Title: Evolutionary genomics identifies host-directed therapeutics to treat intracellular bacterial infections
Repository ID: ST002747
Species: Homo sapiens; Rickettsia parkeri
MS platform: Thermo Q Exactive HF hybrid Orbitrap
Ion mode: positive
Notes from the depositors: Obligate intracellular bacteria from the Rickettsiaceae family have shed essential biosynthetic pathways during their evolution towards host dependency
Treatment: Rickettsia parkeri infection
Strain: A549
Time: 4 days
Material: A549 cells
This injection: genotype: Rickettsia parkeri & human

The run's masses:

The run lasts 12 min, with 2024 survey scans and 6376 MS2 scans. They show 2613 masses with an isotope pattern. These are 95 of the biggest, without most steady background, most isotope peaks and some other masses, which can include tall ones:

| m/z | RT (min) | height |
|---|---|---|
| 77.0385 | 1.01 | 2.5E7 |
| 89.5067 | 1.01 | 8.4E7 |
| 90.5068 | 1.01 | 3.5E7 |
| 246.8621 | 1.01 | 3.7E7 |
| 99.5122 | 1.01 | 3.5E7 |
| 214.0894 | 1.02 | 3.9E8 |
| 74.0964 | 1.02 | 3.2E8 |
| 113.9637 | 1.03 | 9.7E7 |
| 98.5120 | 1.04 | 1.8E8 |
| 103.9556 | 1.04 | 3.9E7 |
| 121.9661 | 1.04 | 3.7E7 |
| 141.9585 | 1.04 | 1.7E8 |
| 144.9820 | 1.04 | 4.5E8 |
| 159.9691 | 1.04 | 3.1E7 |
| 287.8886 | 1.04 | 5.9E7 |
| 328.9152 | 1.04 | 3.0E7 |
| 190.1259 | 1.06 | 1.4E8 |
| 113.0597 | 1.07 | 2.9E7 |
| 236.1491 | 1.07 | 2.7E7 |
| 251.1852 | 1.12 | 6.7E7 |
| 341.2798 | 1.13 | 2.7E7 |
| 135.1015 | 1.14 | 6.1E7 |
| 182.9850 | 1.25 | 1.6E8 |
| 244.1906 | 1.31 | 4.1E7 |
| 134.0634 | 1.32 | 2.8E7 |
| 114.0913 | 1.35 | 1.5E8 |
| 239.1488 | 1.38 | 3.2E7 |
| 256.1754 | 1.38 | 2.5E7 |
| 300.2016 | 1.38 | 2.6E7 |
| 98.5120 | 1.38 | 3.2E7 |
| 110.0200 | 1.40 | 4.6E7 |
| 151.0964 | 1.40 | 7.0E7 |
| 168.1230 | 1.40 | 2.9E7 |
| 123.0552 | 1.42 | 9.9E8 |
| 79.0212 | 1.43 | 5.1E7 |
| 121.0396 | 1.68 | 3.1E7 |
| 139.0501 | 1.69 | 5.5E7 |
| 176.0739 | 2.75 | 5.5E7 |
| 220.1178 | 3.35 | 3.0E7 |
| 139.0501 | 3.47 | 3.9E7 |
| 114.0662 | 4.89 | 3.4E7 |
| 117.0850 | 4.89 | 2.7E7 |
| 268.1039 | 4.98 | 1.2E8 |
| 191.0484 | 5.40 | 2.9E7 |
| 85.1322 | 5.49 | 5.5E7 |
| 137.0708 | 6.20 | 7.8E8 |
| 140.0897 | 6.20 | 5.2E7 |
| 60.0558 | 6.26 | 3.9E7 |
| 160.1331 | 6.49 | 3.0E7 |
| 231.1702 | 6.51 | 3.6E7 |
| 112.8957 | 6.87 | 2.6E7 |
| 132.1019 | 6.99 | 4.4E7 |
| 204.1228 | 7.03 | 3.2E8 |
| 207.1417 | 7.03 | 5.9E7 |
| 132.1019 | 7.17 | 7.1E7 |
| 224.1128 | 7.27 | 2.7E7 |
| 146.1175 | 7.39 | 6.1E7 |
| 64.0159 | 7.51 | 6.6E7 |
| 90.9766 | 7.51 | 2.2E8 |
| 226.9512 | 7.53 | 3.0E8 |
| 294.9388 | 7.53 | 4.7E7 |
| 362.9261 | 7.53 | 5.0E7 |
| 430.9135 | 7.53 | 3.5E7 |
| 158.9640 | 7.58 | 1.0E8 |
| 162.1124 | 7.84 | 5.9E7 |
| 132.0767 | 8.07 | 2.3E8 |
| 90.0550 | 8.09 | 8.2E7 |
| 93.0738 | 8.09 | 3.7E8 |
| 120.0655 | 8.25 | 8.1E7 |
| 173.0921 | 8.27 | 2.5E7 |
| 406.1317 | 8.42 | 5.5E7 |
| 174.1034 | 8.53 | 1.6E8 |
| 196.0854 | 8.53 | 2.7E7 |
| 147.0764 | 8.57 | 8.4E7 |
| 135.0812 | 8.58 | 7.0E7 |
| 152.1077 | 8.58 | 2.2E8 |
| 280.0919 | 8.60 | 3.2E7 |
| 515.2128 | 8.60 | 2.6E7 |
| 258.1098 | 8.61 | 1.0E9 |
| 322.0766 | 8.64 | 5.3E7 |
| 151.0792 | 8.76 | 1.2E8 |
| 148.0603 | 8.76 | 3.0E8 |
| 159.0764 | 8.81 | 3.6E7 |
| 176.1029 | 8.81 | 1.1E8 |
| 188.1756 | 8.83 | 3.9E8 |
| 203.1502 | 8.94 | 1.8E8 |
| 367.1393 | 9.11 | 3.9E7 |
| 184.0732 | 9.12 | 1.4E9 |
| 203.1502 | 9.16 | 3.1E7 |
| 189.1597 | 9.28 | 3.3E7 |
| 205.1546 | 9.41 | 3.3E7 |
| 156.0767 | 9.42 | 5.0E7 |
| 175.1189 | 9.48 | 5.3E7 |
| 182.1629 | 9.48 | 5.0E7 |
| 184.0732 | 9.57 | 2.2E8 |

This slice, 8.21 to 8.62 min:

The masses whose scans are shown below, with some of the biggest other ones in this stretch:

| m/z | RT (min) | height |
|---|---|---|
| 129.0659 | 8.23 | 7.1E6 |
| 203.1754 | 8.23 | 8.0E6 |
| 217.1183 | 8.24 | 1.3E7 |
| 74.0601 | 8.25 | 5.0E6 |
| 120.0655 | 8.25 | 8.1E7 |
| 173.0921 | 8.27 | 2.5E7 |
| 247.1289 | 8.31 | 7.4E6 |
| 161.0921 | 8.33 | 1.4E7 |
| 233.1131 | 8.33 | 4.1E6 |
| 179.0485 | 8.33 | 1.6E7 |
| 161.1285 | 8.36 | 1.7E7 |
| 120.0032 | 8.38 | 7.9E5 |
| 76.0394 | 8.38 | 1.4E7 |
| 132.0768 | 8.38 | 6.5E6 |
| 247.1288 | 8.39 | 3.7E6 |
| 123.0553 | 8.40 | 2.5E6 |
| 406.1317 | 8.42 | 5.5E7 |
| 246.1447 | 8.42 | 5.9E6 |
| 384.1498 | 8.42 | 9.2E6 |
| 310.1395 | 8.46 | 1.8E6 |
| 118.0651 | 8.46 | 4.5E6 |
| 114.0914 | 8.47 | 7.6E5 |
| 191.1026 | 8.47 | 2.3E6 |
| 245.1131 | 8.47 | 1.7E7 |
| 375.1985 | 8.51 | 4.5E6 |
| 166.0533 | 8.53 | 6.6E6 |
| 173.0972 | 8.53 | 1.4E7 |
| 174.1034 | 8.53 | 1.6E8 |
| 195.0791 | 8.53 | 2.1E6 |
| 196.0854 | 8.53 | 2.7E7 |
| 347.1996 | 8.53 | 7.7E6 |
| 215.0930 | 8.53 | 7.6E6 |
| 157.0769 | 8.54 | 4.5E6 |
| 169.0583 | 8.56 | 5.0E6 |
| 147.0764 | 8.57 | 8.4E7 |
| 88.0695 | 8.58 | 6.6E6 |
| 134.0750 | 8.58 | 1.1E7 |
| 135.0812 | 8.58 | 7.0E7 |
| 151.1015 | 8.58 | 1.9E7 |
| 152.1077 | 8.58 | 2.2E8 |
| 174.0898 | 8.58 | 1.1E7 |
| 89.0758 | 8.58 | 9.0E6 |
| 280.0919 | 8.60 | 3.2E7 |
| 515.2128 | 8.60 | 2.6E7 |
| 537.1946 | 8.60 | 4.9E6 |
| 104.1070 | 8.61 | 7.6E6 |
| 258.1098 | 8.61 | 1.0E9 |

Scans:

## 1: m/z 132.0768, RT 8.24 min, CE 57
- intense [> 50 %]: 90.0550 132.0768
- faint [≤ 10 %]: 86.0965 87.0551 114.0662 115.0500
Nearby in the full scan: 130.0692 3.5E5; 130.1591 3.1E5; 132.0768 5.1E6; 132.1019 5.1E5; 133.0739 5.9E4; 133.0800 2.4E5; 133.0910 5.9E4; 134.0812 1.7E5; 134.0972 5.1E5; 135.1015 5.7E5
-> [M+H]+ of C4H9N3O2, probably Creatine, CN(CC(=O)O)C(=N)N. Likely class: Carboxylic acids and derivatives.
Candidates for C4H9N3O2 [M+H]+, with the chance of each: Creatine, CN(CC(=O)O)C(=N)N, p=0.88 | none of these, p=0.12
Peaks: m/z 132.0768 precursor | m/z 90.0550 C3H8NO2+ | m/z 87.0551 C3H7N2O+

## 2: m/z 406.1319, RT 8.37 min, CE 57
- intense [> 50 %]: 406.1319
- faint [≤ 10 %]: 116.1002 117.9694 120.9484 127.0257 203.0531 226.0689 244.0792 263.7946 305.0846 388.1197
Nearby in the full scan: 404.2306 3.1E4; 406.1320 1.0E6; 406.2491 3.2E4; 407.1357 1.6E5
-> Tentatively Gal.beta.1-4GlcNAc, CC(=O)NC1C(O)OC(CO)C(OC2OC(CO)C(O)C(O)C2O)C1O or a related isomer (C14H25NO11, [M+Na]+). Likely class: Organooxygen compounds.
Peaks: m/z 406.1319 precursor | m/z 305.0846 C10H18NaO9+ | m/z 244.0792 C8H15NNaO6+ | m/z 226.0689 C8H13NNaO5+ | m/z 203.0531 C6H12NaO6+ | m/z 127.0257 C5H5NO3+•

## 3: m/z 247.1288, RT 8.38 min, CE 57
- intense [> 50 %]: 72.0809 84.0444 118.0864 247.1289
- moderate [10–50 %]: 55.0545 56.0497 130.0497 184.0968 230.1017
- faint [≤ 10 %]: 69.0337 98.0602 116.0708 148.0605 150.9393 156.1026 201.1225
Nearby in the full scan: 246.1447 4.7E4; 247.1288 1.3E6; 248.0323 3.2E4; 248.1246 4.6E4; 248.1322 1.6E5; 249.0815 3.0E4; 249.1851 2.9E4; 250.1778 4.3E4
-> [M+H]+ of C10H18N2O5, probably gamma-glutamylvaline, CC(C)C(NC(=O)CCC(N)C(=O)O)C(=O)O. Likely class: Carboxylic acids and derivatives.
Candidates for C10H18N2O5 [M+H]+, with the chance of each: gamma-glutamylvaline, CC(C)C(NC(=O)CCC(N)C(=O)O)C(=O)O, p=0.71 | 2-amino-5-[[(1S)-1-carboxybutyl]amino]-5-oxopentanoic acid, CCCC(NC(=O)CCC(N)C(=O)O)C(=O)O, p=0.04 | none of these, p=0.25
Peaks: m/z 247.1289 precursor | m/z 230.1017 C10H16NO5+ | m/z 184.0968 C9H14NO3+ | m/z 156.1026 C8H14NO2+ | m/z 130.0497 C5H8NO3+ | m/z 118.0864 C5H12NO2+ | m/z 84.0444 C4H6NO+ | m/z 72.0809 C4H10N+ valine immonium | m/z 56.0497 C3H6N+ | m/z 55.0545 C4H7+

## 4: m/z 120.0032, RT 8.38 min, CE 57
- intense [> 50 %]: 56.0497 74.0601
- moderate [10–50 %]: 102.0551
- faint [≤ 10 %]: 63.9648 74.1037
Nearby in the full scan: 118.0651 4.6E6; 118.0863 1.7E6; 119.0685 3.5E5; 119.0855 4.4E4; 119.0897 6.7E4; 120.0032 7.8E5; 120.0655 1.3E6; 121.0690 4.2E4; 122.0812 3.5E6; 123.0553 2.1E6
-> No formula scored well. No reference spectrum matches. The spectrum may be mixed.

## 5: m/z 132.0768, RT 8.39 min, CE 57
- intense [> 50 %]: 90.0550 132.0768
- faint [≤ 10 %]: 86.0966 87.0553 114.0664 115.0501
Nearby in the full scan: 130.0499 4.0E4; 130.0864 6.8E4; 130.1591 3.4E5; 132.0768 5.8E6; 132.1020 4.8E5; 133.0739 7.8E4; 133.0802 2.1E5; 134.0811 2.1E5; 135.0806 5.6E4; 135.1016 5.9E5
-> [M+H]+ of C4H9N3O2, probably Creatine, CN(CC(=O)O)C(=N)N. Likely class: Carboxylic acids and derivatives.
Candidates for C4H9N3O2 [M+H]+, with the chance of each: Creatine, CN(CC(=O)O)C(=N)N, p=0.88 | none of these, p=0.12
Peaks: m/z 132.0768 precursor | m/z 90.0550 C3H8NO2+

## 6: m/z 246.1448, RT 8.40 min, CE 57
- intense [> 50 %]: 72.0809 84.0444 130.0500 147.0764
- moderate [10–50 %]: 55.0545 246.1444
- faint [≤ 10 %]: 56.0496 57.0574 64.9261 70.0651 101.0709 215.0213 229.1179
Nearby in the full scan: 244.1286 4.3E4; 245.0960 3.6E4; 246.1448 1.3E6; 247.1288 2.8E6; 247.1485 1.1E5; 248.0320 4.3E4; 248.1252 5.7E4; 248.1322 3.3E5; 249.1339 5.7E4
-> Tentatively H-Val-Gln-OH, CC(C)C(N)C(=O)NC(CCC(N)=O)C(=O)O or a related isomer (C10H19N3O4, [M+H]+). Likely class: Carboxylic acids and derivatives.
Peaks: m/z 246.1444 precursor | m/z 229.1179 C10H17N2O4+ | m/z 147.0764 C5H11N2O3+ | m/z 130.0500 C5H8NO3+ | m/z 101.0709 C4H9N2O+ | m/z 84.0444 C4H6NO+ | m/z 72.0809 C4H10N+ | m/z 56.0496 C3H6N+ | m/z 55.0545 C4H7+

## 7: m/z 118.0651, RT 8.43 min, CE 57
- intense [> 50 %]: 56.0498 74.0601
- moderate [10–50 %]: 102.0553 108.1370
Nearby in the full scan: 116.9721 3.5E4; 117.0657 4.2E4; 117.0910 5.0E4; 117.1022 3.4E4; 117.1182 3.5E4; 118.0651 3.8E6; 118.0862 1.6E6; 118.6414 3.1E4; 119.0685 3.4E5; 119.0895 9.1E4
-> Ion formula C8H8N+; adduct and structure open. A better scan would help confirm this. Much of the strong signal is not assigned to this ion.

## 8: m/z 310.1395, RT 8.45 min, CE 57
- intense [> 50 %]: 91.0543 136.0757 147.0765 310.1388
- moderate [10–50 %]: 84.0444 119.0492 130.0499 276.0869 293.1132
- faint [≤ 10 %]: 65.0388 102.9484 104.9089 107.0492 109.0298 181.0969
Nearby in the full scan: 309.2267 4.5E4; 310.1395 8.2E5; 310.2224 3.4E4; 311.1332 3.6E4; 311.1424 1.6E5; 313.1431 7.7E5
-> [M+H]+ of C14H19N3O5; probably tyrosylglutamine, NC(=O)CCC(NC(=O)C(N)Cc1ccc(O)cc1)C(=O)O or a near isomer. Likely class: Carboxylic acids and derivatives.
Peaks: m/z 310.1388 precursor | m/z 293.1132 C14H17N2O5+ | m/z 181.0969 C9H13N2O2+ | m/z 147.0765 C5H11N2O3+ | m/z 136.0757 C8H10NO+ | m/z 130.0499 C5H8NO3+ | m/z 119.0492 C8H7O+ | m/z 107.0492 C7H7O+ | m/z 91.0543 C7H7+ | m/z 84.0444 C4H6NO+ | m/z 65.0388 C5H5+

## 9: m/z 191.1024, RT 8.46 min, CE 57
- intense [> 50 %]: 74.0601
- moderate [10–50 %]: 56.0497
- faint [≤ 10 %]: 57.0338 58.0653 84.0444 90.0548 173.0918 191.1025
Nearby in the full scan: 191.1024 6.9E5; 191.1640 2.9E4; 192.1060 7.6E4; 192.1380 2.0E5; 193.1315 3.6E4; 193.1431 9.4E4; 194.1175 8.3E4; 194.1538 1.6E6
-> Tentatively H-thr-ala-oh, CC(NC(=O)C(N)C(C)O)C(=O)O or a related isomer (C7H14N2O4, [M+H]+). Likely class: Carboxylic acids and derivatives.
Peaks: m/z 191.1025 precursor | m/z 84.0444 C4H6NO+ | m/z 74.0601 C3H8NO+ | m/z 56.0497 C3H6N+

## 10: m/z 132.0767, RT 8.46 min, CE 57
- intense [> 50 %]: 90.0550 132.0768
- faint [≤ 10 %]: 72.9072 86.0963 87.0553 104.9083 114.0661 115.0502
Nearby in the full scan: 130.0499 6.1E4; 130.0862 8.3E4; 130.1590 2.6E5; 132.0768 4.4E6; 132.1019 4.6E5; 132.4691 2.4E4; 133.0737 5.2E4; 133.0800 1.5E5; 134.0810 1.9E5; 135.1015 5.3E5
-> [M+H]+ of C4H9N3O2, probably Creatine, CN(CC(=O)O)C(=N)N. Likely class: Carboxylic acids and derivatives.
Candidates for C4H9N3O2 [M+H]+, with the chance of each: Creatine, CN(CC(=O)O)C(=N)N, p=0.88 | none of these, p=0.12
Peaks: m/z 132.0768 precursor | m/z 90.0550 C3H8NO2+

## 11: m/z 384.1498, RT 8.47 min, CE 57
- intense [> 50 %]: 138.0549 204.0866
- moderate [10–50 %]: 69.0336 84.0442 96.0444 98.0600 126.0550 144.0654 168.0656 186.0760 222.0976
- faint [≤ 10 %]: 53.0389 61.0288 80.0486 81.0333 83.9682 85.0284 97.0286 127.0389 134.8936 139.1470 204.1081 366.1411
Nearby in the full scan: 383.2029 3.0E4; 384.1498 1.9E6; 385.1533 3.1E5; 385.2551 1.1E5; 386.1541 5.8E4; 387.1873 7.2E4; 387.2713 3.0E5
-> Comes out with scan 2, and together they fit one molecule, C14H25NO11, as [M+Na]+ there and [M+H]+ here. Neutral formula C14H25NO11 ([M+H]+); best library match Gal.beta.1-4GlcNAc, SMILES CC(=O)NC1C(O)OC(CO)C(OC2OC(CO)C(O)C(O)C2O)C1O. Isomers are not excluded. Compound class: Organic oxygen compounds / Organooxygen compounds.
Peaks: m/z 222.0976 C8H16NO6+ | m/z 204.0866 C8H14NO5+ | m/z 186.0760 C8H12NO4+ | m/z 168.0656 C8H10NO3+ | m/z 144.0654 C6H10NO3+ | m/z 138.0549 C7H8NO2+ | m/z 127.0389 C6H7O3+ | m/z 126.0550 C6H8NO2+ | m/z 98.0600 C5H8NO+ | m/z 97.0286 C5H5O2+ | m/z 96.0444 C5H6NO+ | m/z 85.0284 C4H5O2+ | m/z 84.0442 C4H6NO+ | m/z 81.0333 C5H5O+ | m/z 80.0486 C5H6N+ | m/z 69.0336 C4H5O+ | m/z 61.0288 C2H5O2+ | m/z 53.0389 C4H5+

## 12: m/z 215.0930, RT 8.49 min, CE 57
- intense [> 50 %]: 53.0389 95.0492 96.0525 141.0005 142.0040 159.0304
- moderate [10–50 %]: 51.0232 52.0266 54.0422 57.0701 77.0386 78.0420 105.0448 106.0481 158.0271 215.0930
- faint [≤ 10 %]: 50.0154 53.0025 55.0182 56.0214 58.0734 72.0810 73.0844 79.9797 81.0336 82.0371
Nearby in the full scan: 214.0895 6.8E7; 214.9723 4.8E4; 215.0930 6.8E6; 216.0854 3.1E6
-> Mass differences fit C4H8 to 159.0304. Small ions: 105.0448 C6H5N2+, 95.0492 C6H7O+, 81.0336 C5H5O+, 77.0386 C6H5+, 57.0701 C4H9+, 53.0389 C4H5+, 51.0232 C4H3+. No formula scored well. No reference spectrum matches.

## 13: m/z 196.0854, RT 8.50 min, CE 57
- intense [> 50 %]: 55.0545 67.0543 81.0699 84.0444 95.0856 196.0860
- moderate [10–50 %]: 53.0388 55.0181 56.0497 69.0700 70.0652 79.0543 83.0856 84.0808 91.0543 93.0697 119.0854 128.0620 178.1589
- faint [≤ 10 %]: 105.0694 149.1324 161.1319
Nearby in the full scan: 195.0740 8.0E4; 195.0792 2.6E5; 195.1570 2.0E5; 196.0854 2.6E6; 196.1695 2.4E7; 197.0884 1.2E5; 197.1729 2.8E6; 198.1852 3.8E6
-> Small ions: 119.0854 C9H11+, 93.0697 C7H9+, 91.0543 C7H7+, 84.0808 C5H10N+, 79.0543 C6H7+, 70.0652 C4H8N+, 67.0543 C5H7+, 56.0497 C3H6N+, 55.0545 C4H7+, 53.0388 C4H5+. Often a marker: 91.0543 (benzyl or tropylium), 84.0808 (lysine or pipecolate immonium), 70.0652 (proline immonium); isomers are possible. No formula scored well. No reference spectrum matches. The spectrum may be mixed.

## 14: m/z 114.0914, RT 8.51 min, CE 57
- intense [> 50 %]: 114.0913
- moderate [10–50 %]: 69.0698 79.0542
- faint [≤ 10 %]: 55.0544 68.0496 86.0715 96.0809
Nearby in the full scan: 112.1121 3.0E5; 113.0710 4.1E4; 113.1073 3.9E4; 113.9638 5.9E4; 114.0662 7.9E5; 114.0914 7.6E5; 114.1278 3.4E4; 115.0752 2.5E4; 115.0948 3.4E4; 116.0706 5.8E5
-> [M+H]+ of C6H11NO, probably Caprolactam, OC1=NCCCCC1. The spectrum may be mixed.
Candidates for C6H11NO [M+H]+, with the chance of each: Caprolactam, OC1=NCCCCC1, p=0.70 | Cyclohexanone oxime, ON=C1CCCCC1, p=0.07 | none of these, p=0.23
Peaks: m/z 114.0913 precursor | m/z 96.0809 C6H10N+ | m/z 79.0542 C6H7+ | m/z 69.0698 C5H9+ | m/z 68.0496 C4H6N+ | m/z 55.0544 C4H7+

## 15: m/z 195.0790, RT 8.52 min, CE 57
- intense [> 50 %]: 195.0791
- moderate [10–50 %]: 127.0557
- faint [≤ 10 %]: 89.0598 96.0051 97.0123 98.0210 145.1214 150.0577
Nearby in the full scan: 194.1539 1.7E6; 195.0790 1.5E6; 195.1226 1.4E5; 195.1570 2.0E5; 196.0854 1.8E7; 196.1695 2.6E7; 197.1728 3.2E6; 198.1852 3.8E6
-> Mass differences fit CH3NO to 150.0577. Small ions: 89.0598 C4H9O2+. Often a marker: 89.0598 (polyethylene glycol unit); isomers are possible. No formula scored well. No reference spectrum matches.

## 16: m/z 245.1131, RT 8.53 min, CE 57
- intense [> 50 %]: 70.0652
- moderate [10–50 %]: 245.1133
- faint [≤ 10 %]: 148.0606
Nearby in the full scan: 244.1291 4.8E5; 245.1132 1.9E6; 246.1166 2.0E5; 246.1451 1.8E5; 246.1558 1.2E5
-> [M+H]+ of C10H16N2O5; probably Prolylglutamic acid, O=C(O)CCC(NC(=O)C1CCCN1)C(=O)O or a near isomer. Likely class: Carboxylic acids and derivatives.
Peaks: m/z 245.1133 precursor | m/z 70.0652 C4H8N+

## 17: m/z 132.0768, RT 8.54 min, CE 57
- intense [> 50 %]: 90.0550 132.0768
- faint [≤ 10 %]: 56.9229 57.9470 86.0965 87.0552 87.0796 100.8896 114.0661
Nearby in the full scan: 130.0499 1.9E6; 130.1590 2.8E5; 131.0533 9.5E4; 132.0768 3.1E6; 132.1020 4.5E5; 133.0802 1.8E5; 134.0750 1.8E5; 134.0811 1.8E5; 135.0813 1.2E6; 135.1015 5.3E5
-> [M+H]+ of C4H9N3O2, probably Creatine, CN(CC(=O)O)C(=N)N. Likely class: Carboxylic acids and derivatives.
Candidates for C4H9N3O2 [M+H]+, with the chance of each: Creatine, CN(CC(=O)O)C(=N)N, p=0.88 | none of these, p=0.12
Peaks: m/z 132.0768 precursor | m/z 90.0550 C3H8NO2+ | m/z 87.0552 C3H7N2O+

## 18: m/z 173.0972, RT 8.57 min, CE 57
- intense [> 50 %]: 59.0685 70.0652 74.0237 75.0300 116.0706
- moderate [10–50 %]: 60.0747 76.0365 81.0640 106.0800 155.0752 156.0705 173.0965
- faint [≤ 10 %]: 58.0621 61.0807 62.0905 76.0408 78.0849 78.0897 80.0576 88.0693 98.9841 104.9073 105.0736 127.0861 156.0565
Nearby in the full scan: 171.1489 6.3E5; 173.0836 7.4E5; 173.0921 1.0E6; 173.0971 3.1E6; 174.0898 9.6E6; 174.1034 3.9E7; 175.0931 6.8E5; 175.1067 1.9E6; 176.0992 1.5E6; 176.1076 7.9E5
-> Mass differences fit NH3 to 156.0705. No formula scored well. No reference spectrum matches.

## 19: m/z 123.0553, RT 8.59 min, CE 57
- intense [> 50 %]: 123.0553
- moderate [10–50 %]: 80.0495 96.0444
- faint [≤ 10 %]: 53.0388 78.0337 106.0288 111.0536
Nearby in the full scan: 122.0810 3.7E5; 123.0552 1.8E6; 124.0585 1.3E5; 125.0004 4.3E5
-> [M+H]+ of Nicotinamide (C6H6N2O); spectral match. NC(=O)c1cccnc1. Belongs to Organoheterocyclic compounds > Pyridines and derivatives.
Peaks: m/z 123.0553 precursor | m/z 106.0288 C6H4NO+ | m/z 96.0444 C5H6NO+ | m/z 80.0495 C5H6N+ | m/z 78.0337 C5H4N+ | m/z 53.0388 C4H5+

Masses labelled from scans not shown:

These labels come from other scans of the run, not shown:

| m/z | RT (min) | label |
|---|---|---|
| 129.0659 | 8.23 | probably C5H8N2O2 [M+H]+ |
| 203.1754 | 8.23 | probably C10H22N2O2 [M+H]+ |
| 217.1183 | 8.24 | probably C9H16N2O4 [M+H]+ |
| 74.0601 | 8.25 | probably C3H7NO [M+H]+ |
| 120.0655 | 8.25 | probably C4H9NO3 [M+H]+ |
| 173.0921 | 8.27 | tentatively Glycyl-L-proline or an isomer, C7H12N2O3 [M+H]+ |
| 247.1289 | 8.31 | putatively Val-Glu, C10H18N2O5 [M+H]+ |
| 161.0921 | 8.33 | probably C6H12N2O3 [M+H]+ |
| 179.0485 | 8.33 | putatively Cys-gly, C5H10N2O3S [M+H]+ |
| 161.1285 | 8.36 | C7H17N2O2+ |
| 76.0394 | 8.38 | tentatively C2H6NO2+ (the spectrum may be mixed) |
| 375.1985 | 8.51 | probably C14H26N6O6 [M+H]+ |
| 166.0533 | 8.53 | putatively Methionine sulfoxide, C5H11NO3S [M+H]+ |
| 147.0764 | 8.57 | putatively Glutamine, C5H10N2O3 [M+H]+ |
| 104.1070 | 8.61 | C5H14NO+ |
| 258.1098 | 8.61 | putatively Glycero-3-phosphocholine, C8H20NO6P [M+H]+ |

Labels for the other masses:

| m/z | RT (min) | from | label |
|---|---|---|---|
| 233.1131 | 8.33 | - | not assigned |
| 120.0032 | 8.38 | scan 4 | not assigned |
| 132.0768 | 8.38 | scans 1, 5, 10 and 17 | likely Creatine, C4H9N3O2 [M+H]+ |
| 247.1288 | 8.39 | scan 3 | likely gamma-glutamylvaline, C10H18N2O5 [M+H]+ |
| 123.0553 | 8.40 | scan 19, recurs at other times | putatively Nicotinamide, C6H6N2O [M+H]+ (perhaps background, or a peak's tail) |
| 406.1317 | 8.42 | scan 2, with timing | probably [M+Na]+ of the molecule that gives 384.1498 (putatively Gal.beta.1-4GlcNAc or an isomer) |
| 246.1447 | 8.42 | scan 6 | tentatively H-Val-Gln-OH or an isomer, C10H19N3O4 [M+H]+ |
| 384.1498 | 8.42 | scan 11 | putatively Gal.beta.1-4GlcNAc or an isomer, C14H25NO11 [M+H]+ |
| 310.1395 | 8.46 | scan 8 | likely tyrosylglutamine or an isomer, C14H19N3O5 [M+H]+ |
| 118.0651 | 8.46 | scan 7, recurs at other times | probably C8H8N+ (the spectrum may be mixed) (perhaps background, or a peak's tail) |
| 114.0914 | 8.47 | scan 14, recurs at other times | likely Caprolactam, C6H11NO [M+H]+ (the spectrum may be mixed), usually a lab contaminant (perhaps background, or a peak's tail) |
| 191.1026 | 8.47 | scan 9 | tentatively H-thr-ala-oh or an isomer, C7H14N2O4 [M+H]+ |
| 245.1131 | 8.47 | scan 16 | likely Prolylglutamic acid or an isomer, C10H16N2O5 [M+H]+ |
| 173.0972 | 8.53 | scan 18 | not assigned |
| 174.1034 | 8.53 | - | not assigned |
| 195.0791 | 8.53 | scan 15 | not assigned |
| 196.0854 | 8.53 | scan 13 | not assigned |
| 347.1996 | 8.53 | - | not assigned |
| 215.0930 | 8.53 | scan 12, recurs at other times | not assigned (perhaps background, or a peak's tail) |
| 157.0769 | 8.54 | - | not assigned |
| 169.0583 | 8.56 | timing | probably [M+Na]+ of the molecule that gives 147.0764 (putatively Glutamine) |
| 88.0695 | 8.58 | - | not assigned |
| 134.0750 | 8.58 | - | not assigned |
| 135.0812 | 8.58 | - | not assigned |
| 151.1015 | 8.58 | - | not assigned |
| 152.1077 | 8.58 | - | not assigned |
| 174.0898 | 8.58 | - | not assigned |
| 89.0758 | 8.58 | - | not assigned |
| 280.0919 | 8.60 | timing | probably [M+Na]+ of the molecule that gives 258.1098 (putatively Glycero-3-phosphocholine) |
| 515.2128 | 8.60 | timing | probably [2M+H]+ of the molecule that gives 258.1098 (putatively Glycero-3-phosphocholine) |
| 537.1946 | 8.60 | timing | probably [2M+Na]+ of the molecule that gives 258.1098 (putatively Glycero-3-phosphocholine) |

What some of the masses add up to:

- At 8.42 min, 2 masses probably come from one molecule, putatively Gal.beta.1-4GlcNAc or an isomer (C14H25NO11): 384.1498 [M+H]+ and 406.1317 [M+Na]+.
- At 8.57 min, 2 masses probably come from one molecule, putatively Glutamine (C5H10N2O3): 147.0764 [M+H]+ and 169.0583 [M+Na]+.
- At 8.61 min, 4 masses probably come from one molecule, putatively Glycero-3-phosphocholine (C8H20NO6P): 258.1098 [M+H]+, 280.0919 [M+Na]+, 515.2128 [2M+H]+ and 537.1946 [2M+Na]+.